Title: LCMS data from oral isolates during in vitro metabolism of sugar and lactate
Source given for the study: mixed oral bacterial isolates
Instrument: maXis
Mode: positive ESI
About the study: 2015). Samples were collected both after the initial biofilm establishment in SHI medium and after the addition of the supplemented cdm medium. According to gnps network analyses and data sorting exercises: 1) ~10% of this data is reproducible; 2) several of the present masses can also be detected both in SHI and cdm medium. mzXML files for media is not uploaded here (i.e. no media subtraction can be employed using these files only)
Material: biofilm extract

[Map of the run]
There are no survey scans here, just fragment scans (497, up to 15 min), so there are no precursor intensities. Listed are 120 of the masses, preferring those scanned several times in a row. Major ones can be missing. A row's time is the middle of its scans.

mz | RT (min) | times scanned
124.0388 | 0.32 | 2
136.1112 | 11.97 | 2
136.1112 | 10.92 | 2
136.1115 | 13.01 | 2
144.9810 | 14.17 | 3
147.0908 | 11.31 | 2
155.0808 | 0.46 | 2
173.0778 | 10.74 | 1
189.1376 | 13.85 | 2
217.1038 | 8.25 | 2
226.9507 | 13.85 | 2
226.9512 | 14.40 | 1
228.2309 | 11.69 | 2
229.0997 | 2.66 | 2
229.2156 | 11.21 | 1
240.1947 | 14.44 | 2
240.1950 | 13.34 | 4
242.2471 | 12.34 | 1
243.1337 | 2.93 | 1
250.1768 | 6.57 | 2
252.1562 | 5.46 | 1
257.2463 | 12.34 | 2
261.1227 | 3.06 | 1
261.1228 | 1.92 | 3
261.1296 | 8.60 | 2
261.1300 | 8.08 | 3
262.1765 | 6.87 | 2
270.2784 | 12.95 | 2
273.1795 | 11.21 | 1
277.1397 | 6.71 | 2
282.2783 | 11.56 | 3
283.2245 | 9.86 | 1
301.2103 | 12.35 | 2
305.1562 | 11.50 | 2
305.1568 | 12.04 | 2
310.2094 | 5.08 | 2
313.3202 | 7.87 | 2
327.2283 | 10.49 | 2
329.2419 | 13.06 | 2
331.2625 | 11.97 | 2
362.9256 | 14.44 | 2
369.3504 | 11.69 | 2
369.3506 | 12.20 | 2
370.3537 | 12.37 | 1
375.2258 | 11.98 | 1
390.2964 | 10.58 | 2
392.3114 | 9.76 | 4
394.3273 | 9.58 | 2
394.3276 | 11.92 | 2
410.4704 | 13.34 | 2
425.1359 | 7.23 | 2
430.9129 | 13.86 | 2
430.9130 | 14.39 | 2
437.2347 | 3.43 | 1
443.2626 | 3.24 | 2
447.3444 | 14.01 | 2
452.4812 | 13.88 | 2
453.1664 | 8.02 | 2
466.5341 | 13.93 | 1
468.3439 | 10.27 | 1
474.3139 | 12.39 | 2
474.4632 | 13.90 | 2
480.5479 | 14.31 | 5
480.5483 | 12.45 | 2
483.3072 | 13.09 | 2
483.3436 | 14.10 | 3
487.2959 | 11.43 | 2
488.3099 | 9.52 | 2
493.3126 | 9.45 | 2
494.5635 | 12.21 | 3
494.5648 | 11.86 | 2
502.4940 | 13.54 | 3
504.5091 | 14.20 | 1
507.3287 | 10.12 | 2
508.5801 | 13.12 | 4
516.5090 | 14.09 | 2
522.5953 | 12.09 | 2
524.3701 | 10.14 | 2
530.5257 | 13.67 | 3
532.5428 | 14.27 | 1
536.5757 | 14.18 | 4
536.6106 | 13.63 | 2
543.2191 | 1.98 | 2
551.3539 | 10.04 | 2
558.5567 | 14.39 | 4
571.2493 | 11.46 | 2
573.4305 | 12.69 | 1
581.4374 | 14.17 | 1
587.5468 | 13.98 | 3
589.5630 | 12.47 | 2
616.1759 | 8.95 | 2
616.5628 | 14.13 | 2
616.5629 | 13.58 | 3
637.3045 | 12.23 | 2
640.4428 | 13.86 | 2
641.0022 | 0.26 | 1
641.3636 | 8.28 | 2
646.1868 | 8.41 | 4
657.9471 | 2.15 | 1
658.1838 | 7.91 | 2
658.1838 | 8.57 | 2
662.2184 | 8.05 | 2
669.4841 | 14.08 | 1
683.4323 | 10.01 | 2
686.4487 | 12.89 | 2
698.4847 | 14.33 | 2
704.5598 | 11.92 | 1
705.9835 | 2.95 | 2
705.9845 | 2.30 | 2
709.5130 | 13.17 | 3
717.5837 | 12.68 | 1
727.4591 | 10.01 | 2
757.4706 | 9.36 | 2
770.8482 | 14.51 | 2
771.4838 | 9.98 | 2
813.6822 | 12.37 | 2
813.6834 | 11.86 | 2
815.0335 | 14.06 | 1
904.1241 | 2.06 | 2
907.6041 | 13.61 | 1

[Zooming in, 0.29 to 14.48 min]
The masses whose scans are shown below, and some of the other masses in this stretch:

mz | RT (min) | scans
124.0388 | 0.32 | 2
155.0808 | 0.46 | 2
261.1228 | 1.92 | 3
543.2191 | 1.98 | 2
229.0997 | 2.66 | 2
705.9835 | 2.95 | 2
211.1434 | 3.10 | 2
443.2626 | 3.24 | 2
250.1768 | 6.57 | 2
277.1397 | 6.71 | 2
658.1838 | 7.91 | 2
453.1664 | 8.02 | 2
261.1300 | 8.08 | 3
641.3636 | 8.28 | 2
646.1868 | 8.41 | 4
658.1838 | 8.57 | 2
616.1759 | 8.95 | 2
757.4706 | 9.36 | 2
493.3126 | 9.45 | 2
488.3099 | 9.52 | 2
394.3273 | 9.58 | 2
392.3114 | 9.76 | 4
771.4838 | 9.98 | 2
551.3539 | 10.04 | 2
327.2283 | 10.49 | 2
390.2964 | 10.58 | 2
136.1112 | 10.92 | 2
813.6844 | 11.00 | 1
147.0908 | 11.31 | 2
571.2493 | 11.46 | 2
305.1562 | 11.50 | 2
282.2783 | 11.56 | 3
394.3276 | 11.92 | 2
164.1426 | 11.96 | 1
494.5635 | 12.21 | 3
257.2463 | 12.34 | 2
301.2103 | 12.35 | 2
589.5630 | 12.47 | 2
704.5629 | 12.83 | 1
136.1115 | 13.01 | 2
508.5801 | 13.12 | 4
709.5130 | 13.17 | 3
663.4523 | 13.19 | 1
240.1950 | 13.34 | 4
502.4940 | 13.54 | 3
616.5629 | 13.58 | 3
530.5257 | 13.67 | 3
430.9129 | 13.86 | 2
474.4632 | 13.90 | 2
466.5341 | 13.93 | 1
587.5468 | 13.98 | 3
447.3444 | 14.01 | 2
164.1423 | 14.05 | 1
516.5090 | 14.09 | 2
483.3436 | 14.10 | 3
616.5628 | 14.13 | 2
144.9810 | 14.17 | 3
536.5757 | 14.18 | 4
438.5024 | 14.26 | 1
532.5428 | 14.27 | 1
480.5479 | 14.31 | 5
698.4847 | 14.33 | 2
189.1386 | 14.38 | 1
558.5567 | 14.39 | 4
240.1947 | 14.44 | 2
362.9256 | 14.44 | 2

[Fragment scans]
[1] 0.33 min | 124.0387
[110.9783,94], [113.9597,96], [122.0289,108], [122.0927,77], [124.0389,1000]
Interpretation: Ion formula probably C6H6NO2+. A better scan would help confirm this.

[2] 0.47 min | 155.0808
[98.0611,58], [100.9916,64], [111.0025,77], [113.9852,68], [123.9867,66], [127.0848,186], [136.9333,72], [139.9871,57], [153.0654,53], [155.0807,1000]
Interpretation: Composition C7H11N2O2+; not identified further. A better scan would help confirm this.

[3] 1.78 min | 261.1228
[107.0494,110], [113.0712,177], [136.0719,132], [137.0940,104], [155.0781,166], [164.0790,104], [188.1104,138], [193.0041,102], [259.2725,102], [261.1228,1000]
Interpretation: [M+H]+ of C14H16N2O3; a weak lead is cyclo(tyrosyl-prolyl), O=C1NC(Cc2ccc(O)cc2)C(=O)N2CCCC12 or something close to it.

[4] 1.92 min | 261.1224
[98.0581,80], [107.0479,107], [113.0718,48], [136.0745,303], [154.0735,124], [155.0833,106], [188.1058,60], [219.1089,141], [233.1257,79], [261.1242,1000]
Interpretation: [M+H]+ of C14H16N2O3; probably cyclo(tyrosyl-prolyl), O=C1NC(Cc2ccc(O)cc2)C(=O)N2CCCC12 or a near isomer. Confidence 0.79. Likely class: Carboxylic acids and derivatives.
Structure candidates for C14H16N2O3 [M+H]+, most likely first:
- cyclo(tyrosyl-prolyl), O=C1NC(Cc2ccc(O)cc2)C(=O)N2CCCC12, p=34%
- none of these, p=66%
Peaks:
- 98.0581 C5H8NO+ loss of C9H9NO2
- 107.0479 C7H7O+ loss of C7H10N2O2
- 113.0718 C5H9N2O+ loss of C9H8O2
- 136.0745 C8H10NO+ loss of C6H7NO2
- 155.0833 C12H11+ loss of C2H6N2O3
- 188.1058 C12H14NO+ loss of C2H3NO2
- 233.1257 C13H17N2O2+ loss of CO
- 261.1242 C14H17N2O3+ precursor

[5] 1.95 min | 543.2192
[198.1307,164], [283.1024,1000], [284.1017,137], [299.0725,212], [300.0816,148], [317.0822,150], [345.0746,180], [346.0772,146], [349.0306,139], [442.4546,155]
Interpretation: Appears at about the same time as scan 4, and the two masses fit one molecule, C14H16N2O3, as [M+H]+ there and [2M+Na]+ here. So this ion is probably C28H32N4NaO6+.
Peaks:
- 300.0816 C14H15NNaO5+
- 346.0772 C17H13N3NaO4+ loss of C11H19NO2

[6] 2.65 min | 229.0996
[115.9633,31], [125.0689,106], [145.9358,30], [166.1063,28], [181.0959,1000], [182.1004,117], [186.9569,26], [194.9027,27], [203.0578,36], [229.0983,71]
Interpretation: C10H17N2O2S+; most likely C10H16N2O2S as [M+H]+. No structure assigned. A better scan would help confirm this. Confidence 0.92.
Structure candidates for C10H16N2O2S [M+H]+, most likely first:
- cyclo(methionylpropyl), CSCCC1NC(=O)C2CCCN2C1=O, p=31%
- none of these, p=69%
Peaks:
- 125.0689 C6H9N2O+ loss of C4H8OS
- 181.0959 C9H13N2O2+ loss of CH4S
- 229.0983 C10H17N2O2S+ precursor

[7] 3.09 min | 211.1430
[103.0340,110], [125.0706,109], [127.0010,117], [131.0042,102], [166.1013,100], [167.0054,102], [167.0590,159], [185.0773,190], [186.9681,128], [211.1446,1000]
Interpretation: Ion formula probably C11H19N2O2+. A better scan would help confirm this.

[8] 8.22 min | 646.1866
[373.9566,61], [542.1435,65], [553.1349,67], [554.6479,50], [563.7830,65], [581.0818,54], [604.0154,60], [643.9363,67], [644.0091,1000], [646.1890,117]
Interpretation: Ion formula probably C36H33KNO8+. Another ion of the same compound would help confirm this. Some main peaks are unassigned, so the spectrum may be mixed.

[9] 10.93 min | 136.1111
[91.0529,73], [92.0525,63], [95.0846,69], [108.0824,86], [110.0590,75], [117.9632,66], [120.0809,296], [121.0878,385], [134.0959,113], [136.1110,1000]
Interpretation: Composition C9H14N+; not identified further. Confidence 1.00. Likely class: Pyridines and derivatives.
Peaks:
- 91.0529 C7H7+ loss of C2H7N
- 95.0846 C7H11+ loss of C2H3N
- 108.0824 C7H10N+ loss of C2H4
- 120.0809 C8H10N+ loss of CH4
- 136.1110 C9H14N+ precursor

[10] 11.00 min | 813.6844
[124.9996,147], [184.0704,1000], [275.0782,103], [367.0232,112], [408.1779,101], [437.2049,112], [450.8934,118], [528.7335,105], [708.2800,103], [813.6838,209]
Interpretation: Fragments are those of a sphingomyelin. Mass fits SM 42:2;O2, C47H93N2O6P, as [M+H]+. Only the total of carbons and double bonds is known.

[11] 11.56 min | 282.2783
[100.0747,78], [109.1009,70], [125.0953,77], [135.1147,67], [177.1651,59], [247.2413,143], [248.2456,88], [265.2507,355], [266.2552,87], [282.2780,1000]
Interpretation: Composition C18H36NO+; not identified further. Confidence 0.95.
Peaks:
- 100.0747 C5H10NO+ loss of C13H26
- 109.1009 C8H13+ loss of C10H23NO
- 125.0953 C8H13O+ loss of C10H23N
- 135.1147 C10H15+
- 247.2413 C18H31+ loss of H2O + NH3
- 265.2507 C18H33O+ loss of NH3
- 282.2780 C18H36NO+ precursor

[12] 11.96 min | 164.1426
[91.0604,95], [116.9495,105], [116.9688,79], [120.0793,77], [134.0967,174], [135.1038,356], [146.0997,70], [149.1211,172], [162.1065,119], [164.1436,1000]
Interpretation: C11H18N+; most likely C11H17N as [M+H]+. No structure assigned. Confidence 0.90.
Structure candidates, most likely first:
- N-ethyl-N,2,6-trimethylaniline, CCN(C)c1c(C)cccc1C as [M+H]+, p=6%
- ethyl-dimethyl-(3-methylphenyl)azanium, CC[N+](C)(C)c1cccc(C)c1 as [M]+, p=4%
- none of these, p=90%
Peaks:
- 120.0793 C8H10N+ loss of C3H8
- 134.0967 C9H12N+ loss of C2H6
- 164.1436 C11H18N+ precursor

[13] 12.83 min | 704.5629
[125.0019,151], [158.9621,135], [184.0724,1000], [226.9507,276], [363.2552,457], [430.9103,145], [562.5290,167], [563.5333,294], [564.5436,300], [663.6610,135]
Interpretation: ether phosphatidylcholine; PC O-31:1; C39H78NO7P; [M+H]+. Sum composition; the individual chains are not resolved.
Peaks:
- 184.0724 C5H15NO4P+
- 562.5290 C33H73NO3P+ loss of C6H6O4

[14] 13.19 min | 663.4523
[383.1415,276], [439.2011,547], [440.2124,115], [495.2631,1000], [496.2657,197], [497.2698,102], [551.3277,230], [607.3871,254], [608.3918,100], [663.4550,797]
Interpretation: Composition C42H64O4P+; not identified further. Confidence 0.97. Likely class: Organic phosphoric acids and derivatives.
Peaks:
- 383.1415 C22H24O4P+
- 439.2011 C26H32O4P+
- 495.2631 C30H40O4P+ loss of C12H24
- 551.3277 C34H48O4P+ loss of C8H16
- 607.3871 C38H56O4P+ loss of C4H8
- 663.4550 C42H64O4P+ precursor

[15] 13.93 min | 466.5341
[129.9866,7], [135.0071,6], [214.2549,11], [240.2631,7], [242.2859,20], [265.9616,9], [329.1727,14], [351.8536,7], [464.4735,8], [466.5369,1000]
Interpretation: Ion formula probably C32H68N+. A better scan would help confirm this.

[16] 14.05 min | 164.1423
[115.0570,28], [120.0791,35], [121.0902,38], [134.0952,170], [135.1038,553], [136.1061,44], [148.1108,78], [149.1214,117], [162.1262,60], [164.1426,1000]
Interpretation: C11H18N+; most likely C11H17N as [M+H]+. No structure assigned. Confidence 0.96.
Peaks:
- 120.0791 C8H10N+ loss of C3H8
- 134.0952 C9H12N+ loss of C2H6
- 148.1108 C10H14N+ loss of CH4
- 164.1426 C11H18N+ precursor

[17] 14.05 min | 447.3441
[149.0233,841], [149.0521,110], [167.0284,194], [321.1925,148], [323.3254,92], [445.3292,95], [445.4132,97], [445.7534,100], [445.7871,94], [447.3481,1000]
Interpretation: Composition C28H47O4+; not identified further. A better scan would help confirm this.

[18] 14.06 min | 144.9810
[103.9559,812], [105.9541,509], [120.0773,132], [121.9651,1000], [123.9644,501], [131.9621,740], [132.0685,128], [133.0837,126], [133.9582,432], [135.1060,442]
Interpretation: Reads as inorganic or metal-containing ion. Confidence 0.80.

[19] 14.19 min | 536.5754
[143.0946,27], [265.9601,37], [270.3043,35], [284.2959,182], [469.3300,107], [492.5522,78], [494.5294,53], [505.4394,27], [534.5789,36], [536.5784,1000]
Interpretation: Ion formula probably C36H74NO+. A better scan would help confirm this.

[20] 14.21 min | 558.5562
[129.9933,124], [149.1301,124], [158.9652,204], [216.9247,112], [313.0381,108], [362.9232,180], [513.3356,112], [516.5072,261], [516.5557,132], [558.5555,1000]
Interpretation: Ion formula probably C36H73NNaO+. Another ion of the same compound would help confirm this.

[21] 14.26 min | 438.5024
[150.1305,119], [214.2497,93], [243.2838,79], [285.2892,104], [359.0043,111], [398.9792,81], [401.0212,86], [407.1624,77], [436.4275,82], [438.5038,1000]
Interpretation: Ion formula probably C30H64N+. A better scan would help confirm this.

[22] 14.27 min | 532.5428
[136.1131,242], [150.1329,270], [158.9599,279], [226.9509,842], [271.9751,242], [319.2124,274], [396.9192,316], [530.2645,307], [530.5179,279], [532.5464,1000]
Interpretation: Ion formula probably C34H71NNaO+. Another ion of the same compound would help confirm this. Some main peaks are unassigned, so the spectrum may be mixed.

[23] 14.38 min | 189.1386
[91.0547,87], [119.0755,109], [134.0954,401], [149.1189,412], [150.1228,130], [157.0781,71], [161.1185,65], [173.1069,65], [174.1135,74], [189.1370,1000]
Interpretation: Composition C12H17N2+; not identified further. A better scan would help confirm this. Confidence 0.97.
Peaks:
- 91.0547 C7H7+ loss of C5H10N2
- 134.0954 C9H12N+ loss of C3H5N
- 173.1069 C11H13N2+ loss of CH4
- 189.1370 C12H17N2+ precursor

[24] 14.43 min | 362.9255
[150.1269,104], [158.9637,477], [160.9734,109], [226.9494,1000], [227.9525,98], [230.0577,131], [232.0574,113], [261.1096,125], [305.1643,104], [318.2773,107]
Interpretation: Reads as salt cluster ion. A better scan would help confirm this. Confidence 0.72.

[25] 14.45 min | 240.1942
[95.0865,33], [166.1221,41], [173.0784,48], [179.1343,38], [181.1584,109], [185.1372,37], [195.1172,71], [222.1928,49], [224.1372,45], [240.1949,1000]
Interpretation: Ion formula probably C14H26NO2+. A better scan would help confirm this.

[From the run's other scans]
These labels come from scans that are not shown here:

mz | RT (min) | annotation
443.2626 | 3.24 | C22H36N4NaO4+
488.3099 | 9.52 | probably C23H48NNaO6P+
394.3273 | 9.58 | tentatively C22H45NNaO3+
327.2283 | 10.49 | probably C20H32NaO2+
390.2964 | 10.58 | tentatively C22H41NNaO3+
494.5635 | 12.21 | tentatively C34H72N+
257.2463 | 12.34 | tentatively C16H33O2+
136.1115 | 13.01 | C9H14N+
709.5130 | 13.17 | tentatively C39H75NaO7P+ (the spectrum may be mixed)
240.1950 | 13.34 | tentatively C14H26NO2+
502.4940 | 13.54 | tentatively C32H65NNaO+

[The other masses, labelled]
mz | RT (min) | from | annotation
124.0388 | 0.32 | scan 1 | tentatively C6H6NO2+
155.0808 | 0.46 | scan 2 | probably C7H11N2O2+
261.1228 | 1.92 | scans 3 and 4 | likely cyclo(tyrosyl-prolyl) or an isomer, C14H16N2O3 [M+H]+
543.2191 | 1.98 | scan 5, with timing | probably [2M+Na]+ of the molecule that gives 261.1228 (likely cyclo(tyrosyl-prolyl) or an isomer)
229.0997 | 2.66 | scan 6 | probably C10H16N2O2S [M+H]+
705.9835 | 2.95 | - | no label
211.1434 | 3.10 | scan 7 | tentatively C11H19N2O2+
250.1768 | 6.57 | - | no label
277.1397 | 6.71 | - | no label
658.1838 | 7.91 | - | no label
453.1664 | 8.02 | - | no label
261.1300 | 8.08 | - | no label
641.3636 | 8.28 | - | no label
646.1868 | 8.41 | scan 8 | tentatively C36H33KNO8+ (the spectrum may be mixed)
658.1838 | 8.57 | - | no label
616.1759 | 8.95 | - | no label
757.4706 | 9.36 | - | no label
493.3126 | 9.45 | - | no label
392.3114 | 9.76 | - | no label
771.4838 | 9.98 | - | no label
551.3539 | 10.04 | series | probably an ethoxylated polymer, in a series 44.026 Da apart in neutral mass
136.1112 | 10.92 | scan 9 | C9H14N+
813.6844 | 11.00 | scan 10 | SM 42:2;O2, C47H93N2O6P [M+H]+
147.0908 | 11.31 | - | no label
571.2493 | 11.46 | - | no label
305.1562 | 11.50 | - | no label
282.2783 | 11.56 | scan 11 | C18H36NO+
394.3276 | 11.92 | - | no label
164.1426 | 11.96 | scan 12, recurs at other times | probably C11H17N [M+H]+ (perhaps background, or a peak's tail)
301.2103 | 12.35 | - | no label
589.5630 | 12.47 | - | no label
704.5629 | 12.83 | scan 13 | PC O-31:1, C39H78NO7P [M+H]+
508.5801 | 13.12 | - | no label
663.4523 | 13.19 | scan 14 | C42H64O4P+
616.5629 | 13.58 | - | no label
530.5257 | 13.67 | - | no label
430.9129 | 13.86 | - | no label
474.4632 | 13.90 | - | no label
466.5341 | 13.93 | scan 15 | tentatively C32H68N+
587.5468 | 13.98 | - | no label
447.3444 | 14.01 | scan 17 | probably C28H47O4+
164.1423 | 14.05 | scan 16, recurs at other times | probably C11H17N [M+H]+ (perhaps background, or a peak's tail)
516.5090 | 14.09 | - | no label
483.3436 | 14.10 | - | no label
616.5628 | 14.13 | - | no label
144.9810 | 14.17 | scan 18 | probably an inorganic or metal-containing ion
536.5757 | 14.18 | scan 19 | tentatively C36H74NO+
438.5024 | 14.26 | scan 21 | tentatively C30H64N+
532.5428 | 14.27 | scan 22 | tentatively C34H71NNaO+ (the spectrum may be mixed)
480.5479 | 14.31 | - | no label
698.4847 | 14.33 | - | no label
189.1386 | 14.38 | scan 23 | probably C12H17N2+
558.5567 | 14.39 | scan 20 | tentatively C36H73NNaO+
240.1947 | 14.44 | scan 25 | tentatively C14H26NO2+
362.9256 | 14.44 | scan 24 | probably a salt cluster ion

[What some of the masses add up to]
- At 1.92 min, 2 masses probably come from one molecule, likely cyclo(tyrosyl-prolyl) or an isomer (C14H16N2O3): 261.1228 [M+H]+ and 543.2191 [2M+Na]+.